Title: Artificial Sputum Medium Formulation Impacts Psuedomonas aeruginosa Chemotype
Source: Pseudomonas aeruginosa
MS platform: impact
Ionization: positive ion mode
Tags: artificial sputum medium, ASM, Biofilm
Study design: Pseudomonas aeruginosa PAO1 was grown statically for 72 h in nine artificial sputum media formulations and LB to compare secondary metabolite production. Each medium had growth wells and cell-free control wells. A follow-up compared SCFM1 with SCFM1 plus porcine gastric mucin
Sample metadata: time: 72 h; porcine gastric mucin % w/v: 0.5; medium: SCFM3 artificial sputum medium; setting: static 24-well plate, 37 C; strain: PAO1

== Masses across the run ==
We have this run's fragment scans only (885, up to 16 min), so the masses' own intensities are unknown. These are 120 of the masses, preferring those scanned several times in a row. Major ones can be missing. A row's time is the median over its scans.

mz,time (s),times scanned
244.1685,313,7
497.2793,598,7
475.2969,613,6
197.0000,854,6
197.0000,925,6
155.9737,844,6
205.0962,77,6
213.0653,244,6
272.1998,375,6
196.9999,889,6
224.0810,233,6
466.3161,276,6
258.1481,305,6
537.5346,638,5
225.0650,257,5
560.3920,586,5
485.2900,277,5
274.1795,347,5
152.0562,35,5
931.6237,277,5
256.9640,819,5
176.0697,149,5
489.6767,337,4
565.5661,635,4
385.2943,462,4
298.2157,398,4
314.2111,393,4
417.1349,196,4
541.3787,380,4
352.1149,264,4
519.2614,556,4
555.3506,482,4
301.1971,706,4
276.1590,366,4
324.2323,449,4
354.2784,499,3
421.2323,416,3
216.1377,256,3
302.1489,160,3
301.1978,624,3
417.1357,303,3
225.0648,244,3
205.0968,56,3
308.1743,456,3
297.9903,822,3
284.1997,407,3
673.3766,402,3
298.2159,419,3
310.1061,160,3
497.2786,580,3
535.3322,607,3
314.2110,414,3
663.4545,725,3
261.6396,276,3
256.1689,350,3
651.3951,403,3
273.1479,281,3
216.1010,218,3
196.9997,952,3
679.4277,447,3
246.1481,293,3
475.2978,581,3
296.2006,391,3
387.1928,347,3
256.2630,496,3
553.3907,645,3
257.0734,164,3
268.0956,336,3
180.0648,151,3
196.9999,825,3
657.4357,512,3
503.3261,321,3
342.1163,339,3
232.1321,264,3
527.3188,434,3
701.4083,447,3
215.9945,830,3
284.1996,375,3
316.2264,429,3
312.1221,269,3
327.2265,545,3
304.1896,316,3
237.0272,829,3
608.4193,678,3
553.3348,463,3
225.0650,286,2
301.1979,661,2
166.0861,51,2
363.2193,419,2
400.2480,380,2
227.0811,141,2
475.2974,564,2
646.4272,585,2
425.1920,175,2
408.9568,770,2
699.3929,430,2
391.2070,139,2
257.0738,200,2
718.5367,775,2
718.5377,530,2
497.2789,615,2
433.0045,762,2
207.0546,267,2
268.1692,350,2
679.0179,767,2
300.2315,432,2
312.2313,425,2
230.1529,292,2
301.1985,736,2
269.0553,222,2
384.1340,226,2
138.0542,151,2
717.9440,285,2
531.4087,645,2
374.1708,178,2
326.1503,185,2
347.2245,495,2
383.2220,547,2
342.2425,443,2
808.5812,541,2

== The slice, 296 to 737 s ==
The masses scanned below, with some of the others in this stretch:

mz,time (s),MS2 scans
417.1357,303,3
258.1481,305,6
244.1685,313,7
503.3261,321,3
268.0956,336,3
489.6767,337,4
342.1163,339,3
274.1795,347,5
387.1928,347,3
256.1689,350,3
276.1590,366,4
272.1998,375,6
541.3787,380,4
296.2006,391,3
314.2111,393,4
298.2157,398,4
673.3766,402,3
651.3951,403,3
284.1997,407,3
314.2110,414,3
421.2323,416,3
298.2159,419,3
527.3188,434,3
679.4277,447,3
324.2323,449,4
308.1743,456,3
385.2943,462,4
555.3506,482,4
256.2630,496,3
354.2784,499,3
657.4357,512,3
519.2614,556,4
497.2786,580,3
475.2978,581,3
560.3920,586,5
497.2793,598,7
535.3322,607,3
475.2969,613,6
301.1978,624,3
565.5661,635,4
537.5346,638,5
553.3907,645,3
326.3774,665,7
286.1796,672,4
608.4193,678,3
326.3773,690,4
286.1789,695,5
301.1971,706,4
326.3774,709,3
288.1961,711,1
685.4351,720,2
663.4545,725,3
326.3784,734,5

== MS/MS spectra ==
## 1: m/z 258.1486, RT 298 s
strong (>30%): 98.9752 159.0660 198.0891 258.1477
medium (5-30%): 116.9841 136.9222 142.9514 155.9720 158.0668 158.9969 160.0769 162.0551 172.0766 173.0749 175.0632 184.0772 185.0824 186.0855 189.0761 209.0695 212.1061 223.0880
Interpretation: Ion formula probably C16H20NO2+. This scan alone may not settle the call. Much of the strong signal is not assigned to this ion.

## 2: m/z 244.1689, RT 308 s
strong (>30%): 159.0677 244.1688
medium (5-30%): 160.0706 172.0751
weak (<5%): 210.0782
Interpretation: Ion C16H22NO+, likely [M+H]+ of C16H21NO; structure open. This scan alone may not settle the call.
Annotated peaks:
- m/z 159.0677 C10H9NO+•
- m/z 172.0751 C11H10NO+ loss of C5H12
- m/z 244.1688 C16H22NO+ precursor
Structure candidates for C16H21NO [M+H]+, most likely first:
- HHQ, CCCCCCCc1cc(=O)c2ccccc2[nH]1, p=16%
- 2-(5-methylhexyl)-1H-quinolin-4-one, CC(C)CCCCc1cc(=O)c2ccccc2[nH]1, p=14%
- none of these, p=70%

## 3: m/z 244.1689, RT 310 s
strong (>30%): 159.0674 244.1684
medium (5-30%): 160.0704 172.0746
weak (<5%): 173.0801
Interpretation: Ion C16H22NO+, likely [M+H]+ of C16H21NO; structure open. This scan alone may not settle the call.
Annotated peaks:
- m/z 159.0674 C10H9NO+•
- m/z 172.0746 C11H10NO+ loss of C5H12
- m/z 244.1684 C16H22NO+ precursor
Structure candidates for C16H21NO [M+H]+, most likely first:
- HHQ, CCCCCCCc1cc(=O)c2ccccc2[nH]1, p=18%
- 2-(5-methylhexyl)-1H-quinolin-4-one, CC(C)CCCCc1cc(=O)c2ccccc2[nH]1, p=16%
- none of these, p=66%

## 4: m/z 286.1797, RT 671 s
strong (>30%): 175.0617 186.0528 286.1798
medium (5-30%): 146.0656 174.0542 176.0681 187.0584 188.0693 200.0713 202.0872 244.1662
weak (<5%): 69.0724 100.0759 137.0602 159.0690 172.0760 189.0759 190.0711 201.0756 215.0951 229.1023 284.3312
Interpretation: Ion C18H24NO2+, likely [M+H]+ of C18H23NO2; structure open. This scan alone may not settle the call.
Annotated peaks:
- m/z 100.0759 C5H10NO+
- m/z 137.0602 C8H9O2+
- m/z 172.0760 C11H10NO+
- m/z 174.0542 C10H8NO2+
- m/z 175.0617 C10H9NO2+•
- m/z 188.0693 C11H10NO2+ loss of C7H14
- m/z 200.0713 C12H10NO2+ loss of C6H14
- m/z 202.0872 C12H12NO2+ loss of C6H12
- m/z 286.1798 C18H24NO2+ precursor
Structure candidates for C18H23NO2 [M+H]+, most likely first:
- 1-hydroxy-2-(non-1-en-1-yl)quinolin-4-one, CCCCCCCC=Cc1cc(=O)c2ccccc2n1O, p=8%
- 1-hydroxy-2-[(E)-non-2-enyl]quinolin-4-one, CCCCCCC=CCc1cc(=O)c2ccccc2n1O, p=3%
- none of these, p=89%

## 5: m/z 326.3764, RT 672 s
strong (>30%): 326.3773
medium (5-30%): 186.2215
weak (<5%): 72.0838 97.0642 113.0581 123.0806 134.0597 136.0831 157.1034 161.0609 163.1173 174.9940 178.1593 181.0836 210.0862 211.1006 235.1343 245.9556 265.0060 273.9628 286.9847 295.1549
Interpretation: [M]+ of C22H48N; a weak lead is Didecyl-dimethylammonium, CCCCCCCCCC[N+](C)(C)CCCCCCCCCC or something close to it. Class: Organonitrogen compounds.
Annotated peaks:
- m/z 186.2215 C12H28N+
- m/z 326.3773 C22H48N+ precursor
Structure candidates for C22H48N [M]+, most likely first:
- Didecyl-dimethylammonium, CCCCCCCCCC[N+](C)(C)CCCCCCCCCC, p=34%
- none of these, p=66%

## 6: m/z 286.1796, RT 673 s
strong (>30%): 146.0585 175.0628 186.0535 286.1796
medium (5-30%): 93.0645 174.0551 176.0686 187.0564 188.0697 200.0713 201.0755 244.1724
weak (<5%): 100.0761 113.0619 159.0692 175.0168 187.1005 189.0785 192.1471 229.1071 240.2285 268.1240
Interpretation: Ion C18H24NO2+, likely [M+H]+ of C18H23NO2; structure open. This scan alone may not settle the call.
Annotated peaks:
- m/z 100.0761 C5H10NO+
- m/z 174.0551 C10H8NO2+
- m/z 175.0628 C10H9NO2+•
- m/z 186.0535 C11H8NO2+
- m/z 188.0697 C11H10NO2+ loss of C7H14
- m/z 200.0713 C12H10NO2+ loss of C6H14
- m/z 286.1796 C18H24NO2+ precursor
Structure candidates for C18H23NO2 [M+H]+, most likely first:
- 1-hydroxy-2-(non-1-en-1-yl)quinolin-4-one, CCCCCCCC=Cc1cc(=O)c2ccccc2n1O, p=8%
- 1-hydroxy-2-[(E)-non-2-enyl]quinolin-4-one, CCCCCCC=CCc1cc(=O)c2ccccc2n1O, p=3%
- none of these, p=89%

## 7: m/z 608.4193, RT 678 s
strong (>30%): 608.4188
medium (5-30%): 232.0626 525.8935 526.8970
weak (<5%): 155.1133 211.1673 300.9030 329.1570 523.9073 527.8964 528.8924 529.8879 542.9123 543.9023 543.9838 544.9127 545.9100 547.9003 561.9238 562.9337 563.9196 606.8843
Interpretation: Ion formula probably C36H60NNaO3P+. This ion alone may not settle the call.

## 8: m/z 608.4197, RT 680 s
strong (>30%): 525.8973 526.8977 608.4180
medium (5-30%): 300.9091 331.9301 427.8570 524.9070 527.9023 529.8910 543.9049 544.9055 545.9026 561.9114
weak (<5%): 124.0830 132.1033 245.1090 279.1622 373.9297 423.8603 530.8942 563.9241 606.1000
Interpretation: Ion formula probably C36H60NNaO3P+. This ion alone may not settle the call. Much of the strong signal is not assigned to this ion.

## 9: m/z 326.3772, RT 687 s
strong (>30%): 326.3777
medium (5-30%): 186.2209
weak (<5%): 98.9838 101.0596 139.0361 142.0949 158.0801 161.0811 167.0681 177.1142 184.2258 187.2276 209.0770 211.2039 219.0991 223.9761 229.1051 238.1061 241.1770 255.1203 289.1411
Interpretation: [M]+ of C22H48N; a weak lead is Didecyl-dimethylammonium, CCCCCCCCCC[N+](C)(C)CCCCCCCCCC or something close to it. Class: Organonitrogen compounds.
Annotated peaks:
- m/z 186.2209 C12H28N+
- m/z 326.3777 C22H48N+ precursor
Structure candidates for C22H48N [M]+, most likely first:
- Didecyl-dimethylammonium, CCCCCCCCCC[N+](C)(C)CCCCCCCCCC, p=34%
- none of these, p=66%

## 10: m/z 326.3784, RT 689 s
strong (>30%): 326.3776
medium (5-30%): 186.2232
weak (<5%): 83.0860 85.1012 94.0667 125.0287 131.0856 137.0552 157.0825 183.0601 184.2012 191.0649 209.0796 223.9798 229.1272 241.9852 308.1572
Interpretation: Ion formula probably C22H48N+.

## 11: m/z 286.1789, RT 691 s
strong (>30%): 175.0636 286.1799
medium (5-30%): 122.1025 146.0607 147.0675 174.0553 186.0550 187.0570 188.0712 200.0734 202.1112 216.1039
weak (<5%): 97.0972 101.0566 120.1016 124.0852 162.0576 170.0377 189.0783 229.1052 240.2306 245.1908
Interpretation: Ion C18H24NO2+, likely [M+H]+ of C18H23NO2; structure open. Class: Quinolines and derivatives.
Annotated peaks:
- m/z 120.1016 C5H14NO2+
- m/z 146.0607 C9H8NO+
- m/z 147.0675 C9H9NO+•
- m/z 174.0553 C10H8NO2+
- m/z 175.0636 C10H9NO2+•
- m/z 186.0550 C11H8NO2+
- m/z 188.0712 C11H10NO2+ loss of C7H14
- m/z 286.1799 C18H24NO2+ precursor

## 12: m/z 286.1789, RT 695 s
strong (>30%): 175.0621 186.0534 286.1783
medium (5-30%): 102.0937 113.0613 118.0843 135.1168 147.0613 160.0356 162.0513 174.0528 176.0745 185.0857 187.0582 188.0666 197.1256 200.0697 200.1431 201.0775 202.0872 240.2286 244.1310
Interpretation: Ion C18H24NO2+, likely [M+H]+ of C18H23NO2; structure open.
Annotated peaks:
- m/z 135.1168 C10H15+
- m/z 175.0621 C10H9NO2+•
- m/z 186.0534 C11H8NO2+
- m/z 200.0697 C12H10NO2+ loss of C6H14
- m/z 200.1431 C14H18N+ loss of C4H6O2
- m/z 201.0775 C12H11NO2+•
- m/z 202.0872 C12H12NO2+ loss of C6H12
- m/z 244.1310 C15H18NO2+ loss of C3H6
- m/z 286.1783 C18H24NO2+ precursor
Structure candidates for C18H23NO2 [M+H]+, most likely first:
- 1-hydroxy-2-(non-1-en-1-yl)quinolin-4-one, CCCCCCCC=Cc1cc(=O)c2ccccc2n1O, p=23%
- CC1(C)CC(=Cc2nc3cc(O)ccc3o2)CC(C)(C)C1, p=4%
- 2-dec-1-enylisoindole-1,3-dione, CCCCCCCCC=CN1C(=O)c2ccccc2C1=O, p=3%
- none of these, p=70%

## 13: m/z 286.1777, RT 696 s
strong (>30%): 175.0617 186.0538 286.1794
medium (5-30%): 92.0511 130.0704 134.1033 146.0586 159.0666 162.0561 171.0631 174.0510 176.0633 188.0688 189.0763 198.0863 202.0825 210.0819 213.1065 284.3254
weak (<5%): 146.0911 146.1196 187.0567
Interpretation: Ion formula probably C18H24NO2+. This scan alone may not settle the call.
Annotated peaks:
- m/z 146.0586 C9H8NO+
- m/z 159.0666 C10H9NO+•
- m/z 175.0617 C10H9NO2+•
- m/z 186.0538 C11H8NO2+
- m/z 286.1794 C18H24NO2+ precursor
Structure candidates for C18H23NO2 [M+H]+, most likely first:
- 1-hydroxy-2-(non-1-en-1-yl)quinolin-4-one, CCCCCCCC=Cc1cc(=O)c2ccccc2n1O, p=11%
- 3-(3-cyclohexylpropyl)-4-hydroxy-1H-quinolin-2-one, O=c1[nH]c2ccccc2c(O)c1CCCC1CCCCC1, p=4%
- none of these, p=85%

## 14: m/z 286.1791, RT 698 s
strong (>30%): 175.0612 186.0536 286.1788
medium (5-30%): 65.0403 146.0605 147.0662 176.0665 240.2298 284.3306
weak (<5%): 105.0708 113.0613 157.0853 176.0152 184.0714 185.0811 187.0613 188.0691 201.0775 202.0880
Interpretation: Ion C18H24NO2+, likely [M+H]+ of C18H23NO2; structure open. Class: Quinolines and derivatives. This scan alone may not settle the call.
Annotated peaks:
- m/z 105.0708 C8H9+
- m/z 146.0605 C9H8NO+
- m/z 175.0612 C10H9NO2+•
- m/z 186.0536 C11H8NO2+
- m/z 188.0691 C11H10NO2+ loss of C7H14
- m/z 201.0775 C12H11NO2+•
- m/z 286.1788 C18H24NO2+ precursor
Structure candidates for C18H23NO2 [M+H]+, most likely first:
- 1-hydroxy-2-(non-1-en-1-yl)quinolin-4-one, CCCCCCCC=Cc1cc(=O)c2ccccc2n1O, p=28%
- CCCCCCCC=Cc1[nH]c2ccccc2c(=O)c1O (in silico), p=10%
- none of these, p=62%

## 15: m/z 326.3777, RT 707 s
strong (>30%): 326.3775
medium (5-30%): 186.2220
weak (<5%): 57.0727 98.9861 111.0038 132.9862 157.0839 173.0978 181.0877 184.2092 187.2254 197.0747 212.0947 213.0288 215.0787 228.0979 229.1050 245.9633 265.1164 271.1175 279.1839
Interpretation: [M]+ of C22H48N; a weak lead is Didecyl-dimethylammonium, CCCCCCCCCC[N+](C)(C)CCCCCCCCCC or something close to it.
Annotated peaks:
- m/z 186.2220 C12H28N+
- m/z 326.3775 C22H48N+ precursor
Structure candidates for C22H48N [M]+, most likely first:
- Didecyl-dimethylammonium, CCCCCCCCCC[N+](C)(C)CCCCCCCCCC, p=34%
- none of these, p=66%

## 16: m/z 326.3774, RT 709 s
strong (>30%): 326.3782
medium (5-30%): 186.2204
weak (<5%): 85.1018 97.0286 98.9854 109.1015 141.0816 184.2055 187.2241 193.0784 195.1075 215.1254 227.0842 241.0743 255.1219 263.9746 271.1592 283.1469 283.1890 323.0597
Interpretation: Ion C22H48N+, likely [M]+ of C22H48N; structure open. Class: Organonitrogen compounds.
Annotated peaks:
- m/z 85.1018 C6H13+
- m/z 184.2055 C12H26N+
- m/z 186.2204 C12H28N+
- m/z 326.3782 C22H48N+ precursor

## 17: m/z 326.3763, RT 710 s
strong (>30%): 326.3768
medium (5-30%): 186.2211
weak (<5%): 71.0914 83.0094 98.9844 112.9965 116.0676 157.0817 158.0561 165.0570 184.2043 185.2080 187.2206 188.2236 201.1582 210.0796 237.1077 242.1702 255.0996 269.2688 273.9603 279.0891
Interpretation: [M]+ of C22H48N; a weak lead is Didecyl-dimethylammonium, CCCCCCCCCC[N+](C)(C)CCCCCCCCCC or something close to it.
Annotated peaks:
- m/z 184.2043 C12H26N+
- m/z 186.2211 C12H28N+
- m/z 326.3768 C22H48N+ precursor
Structure candidates for C22H48N [M]+, most likely first:
- Didecyl-dimethylammonium, CCCCCCCCCC[N+](C)(C)CCCCCCCCCC, p=34%
- none of these, p=66%

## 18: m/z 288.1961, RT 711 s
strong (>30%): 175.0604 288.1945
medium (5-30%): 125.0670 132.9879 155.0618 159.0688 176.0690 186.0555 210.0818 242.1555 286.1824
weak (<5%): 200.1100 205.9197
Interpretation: Ion formula probably C18H26NO2+.

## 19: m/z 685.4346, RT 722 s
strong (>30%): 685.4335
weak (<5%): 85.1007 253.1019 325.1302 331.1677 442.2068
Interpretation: [M+Na]+ of C42H63O4P, probably Tris(2,4-di-tert-butylphenyl)phosphate, CC(C)(C)c1ccc(OP(=O)(Oc2ccc(C(C)(C)C)cc2C(C)(C)C)Oc2ccc(C(C)(C)C)cc2C(C)(C)C)c(C(C)(C)C)c1. Class: Organic phosphoric acids and derivatives. This ion alone may not settle the call.
Annotated peaks:
- m/z 85.1007 C6H13+
- m/z 253.1019 C20H13+
- m/z 685.4335 C42H63NaO4P+ precursor

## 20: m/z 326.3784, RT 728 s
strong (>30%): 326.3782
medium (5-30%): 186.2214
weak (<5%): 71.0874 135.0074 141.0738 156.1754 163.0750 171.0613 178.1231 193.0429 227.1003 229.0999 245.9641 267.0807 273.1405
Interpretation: Ion formula probably C22H48N+. Class: Organonitrogen compounds.
Annotated peaks:
- m/z 156.1754 C10H22N+
- m/z 186.2214 C12H28N+
- m/z 326.3782 C22H48N+ precursor

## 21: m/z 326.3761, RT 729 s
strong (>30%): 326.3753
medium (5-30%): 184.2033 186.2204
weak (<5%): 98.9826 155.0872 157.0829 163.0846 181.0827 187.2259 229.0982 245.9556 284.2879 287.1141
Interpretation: Likely Didecyl-dimethylammonium, CCCCCCCCCC[N+](C)(C)CCCCCCCCCC or a close isomer (C22H48N, [M]+).

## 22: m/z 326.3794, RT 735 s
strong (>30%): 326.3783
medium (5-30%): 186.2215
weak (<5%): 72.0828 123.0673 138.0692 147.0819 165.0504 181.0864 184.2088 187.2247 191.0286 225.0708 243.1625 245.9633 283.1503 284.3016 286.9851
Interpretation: [M]+ of C22H48N; a weak lead is Didecyl-dimethylammonium, CCCCCCCCCC[N+](C)(C)CCCCCCCCCC or something close to it. Class: Organonitrogen compounds. This scan alone may not settle the call.
Annotated peaks:
- m/z 186.2215 C12H28N+
- m/z 326.3783 C22H48N+ precursor
Structure candidates for C22H48N [M]+, most likely first:
- Didecyl-dimethylammonium, CCCCCCCCCC[N+](C)(C)CCCCCCCCCC, p=27%
- decyl-dimethyl-(8-methylnonyl)azanium, CCCCCCCCCC[N+](C)(C)CCCCCCCC(C)C, p=3%
- none of these, p=70%

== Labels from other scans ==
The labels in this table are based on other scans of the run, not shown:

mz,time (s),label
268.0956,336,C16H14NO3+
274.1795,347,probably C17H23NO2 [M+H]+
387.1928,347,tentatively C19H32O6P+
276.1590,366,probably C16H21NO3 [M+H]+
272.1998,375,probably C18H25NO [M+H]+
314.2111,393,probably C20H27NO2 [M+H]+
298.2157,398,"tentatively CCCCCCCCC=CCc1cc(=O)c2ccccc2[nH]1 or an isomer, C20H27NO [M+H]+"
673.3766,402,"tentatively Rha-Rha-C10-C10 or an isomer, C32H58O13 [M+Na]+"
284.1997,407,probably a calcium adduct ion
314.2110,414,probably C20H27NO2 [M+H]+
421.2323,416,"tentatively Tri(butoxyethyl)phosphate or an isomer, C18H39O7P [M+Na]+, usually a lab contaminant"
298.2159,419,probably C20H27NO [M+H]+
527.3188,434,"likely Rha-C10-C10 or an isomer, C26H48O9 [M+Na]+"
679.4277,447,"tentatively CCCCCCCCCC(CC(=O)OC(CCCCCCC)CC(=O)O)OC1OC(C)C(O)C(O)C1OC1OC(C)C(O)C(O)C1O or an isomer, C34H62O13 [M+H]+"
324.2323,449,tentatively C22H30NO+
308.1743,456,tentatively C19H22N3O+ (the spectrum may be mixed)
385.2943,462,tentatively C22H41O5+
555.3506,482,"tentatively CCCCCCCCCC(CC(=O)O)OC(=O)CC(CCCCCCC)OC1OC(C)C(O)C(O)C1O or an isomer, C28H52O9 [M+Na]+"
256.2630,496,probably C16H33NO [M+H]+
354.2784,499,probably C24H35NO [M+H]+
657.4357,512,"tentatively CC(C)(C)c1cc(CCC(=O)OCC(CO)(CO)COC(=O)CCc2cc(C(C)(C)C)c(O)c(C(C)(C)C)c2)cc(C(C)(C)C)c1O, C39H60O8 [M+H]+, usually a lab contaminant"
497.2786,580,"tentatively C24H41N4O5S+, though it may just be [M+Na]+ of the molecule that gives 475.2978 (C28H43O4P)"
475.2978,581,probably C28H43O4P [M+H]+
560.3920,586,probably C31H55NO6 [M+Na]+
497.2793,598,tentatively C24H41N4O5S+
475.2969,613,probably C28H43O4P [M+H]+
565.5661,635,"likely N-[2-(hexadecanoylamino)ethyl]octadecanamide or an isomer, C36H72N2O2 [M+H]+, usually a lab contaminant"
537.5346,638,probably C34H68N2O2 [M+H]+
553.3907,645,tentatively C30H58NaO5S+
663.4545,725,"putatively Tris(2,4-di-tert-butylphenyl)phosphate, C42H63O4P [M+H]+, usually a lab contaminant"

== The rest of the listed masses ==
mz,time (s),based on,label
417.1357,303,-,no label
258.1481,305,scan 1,tentatively C16H20NO2+ (the spectrum may be mixed)
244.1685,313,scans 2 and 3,probably C16H21NO [M+H]+
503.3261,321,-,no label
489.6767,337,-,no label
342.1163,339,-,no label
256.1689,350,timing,probably [M+H-H2O]+ of the molecule that gives 274.1795 (C17H23NO2)
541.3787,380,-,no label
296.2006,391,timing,probably [M+H-H2O]+ of the molecule that gives 314.2111 (C20H27NO2)
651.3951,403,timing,probably [M+H]+ of the molecule that gives 673.3766 (tentatively Rha-Rha-C10-C10 or an isomer)
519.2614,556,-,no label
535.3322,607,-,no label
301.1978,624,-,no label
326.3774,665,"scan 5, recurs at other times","tentatively Didecyl-dimethylammonium or an isomer, C22H48N [M]+, usually a lab contaminant (perhaps background, or a peak's tail)"
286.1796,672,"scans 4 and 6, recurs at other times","probably C18H23NO2 [M+H]+ (perhaps background, or a peak's tail)"
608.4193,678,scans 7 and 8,tentatively C36H60NNaO3P+
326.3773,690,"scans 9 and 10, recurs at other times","tentatively Didecyl-dimethylammonium or an isomer, C22H48N [M]+, usually a lab contaminant (perhaps background, or a peak's tail)"
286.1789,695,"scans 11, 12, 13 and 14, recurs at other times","probably C18H23NO2 [M+H]+ (perhaps background, or a peak's tail)"
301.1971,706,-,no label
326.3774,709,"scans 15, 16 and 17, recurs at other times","tentatively Didecyl-dimethylammonium or an isomer, C22H48N [M]+, usually a lab contaminant (perhaps background, or a peak's tail)"
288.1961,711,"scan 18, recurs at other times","tentatively C18H26NO2+ (perhaps background, or a peak's tail)"
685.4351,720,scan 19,"likely Tris(2,4-di-tert-butylphenyl)phosphate, C42H63O4P [M+Na]+, usually a lab contaminant"
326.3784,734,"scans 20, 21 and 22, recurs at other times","likely Didecyl-dimethylammonium or an isomer, C22H48N [M]+, usually a lab contaminant (perhaps background, or a peak's tail)"

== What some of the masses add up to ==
- At 347 s, 2 masses probably come from one molecule, C17H23NO2: 274.1795 [M+H]+ and 256.1689 [M+H-H2O]+.
- At 393 s, 2 masses probably come from one molecule, C20H27NO2: 314.2111 [M+H]+ and 296.2006 [M+H-H2O]+.
- At 402 s, 2 masses probably come from one molecule, tentatively Rha-Rha-C10-C10 or an isomer (C32H58O13): 673.3766 [M+Na]+ and 651.3951 [M+H]+.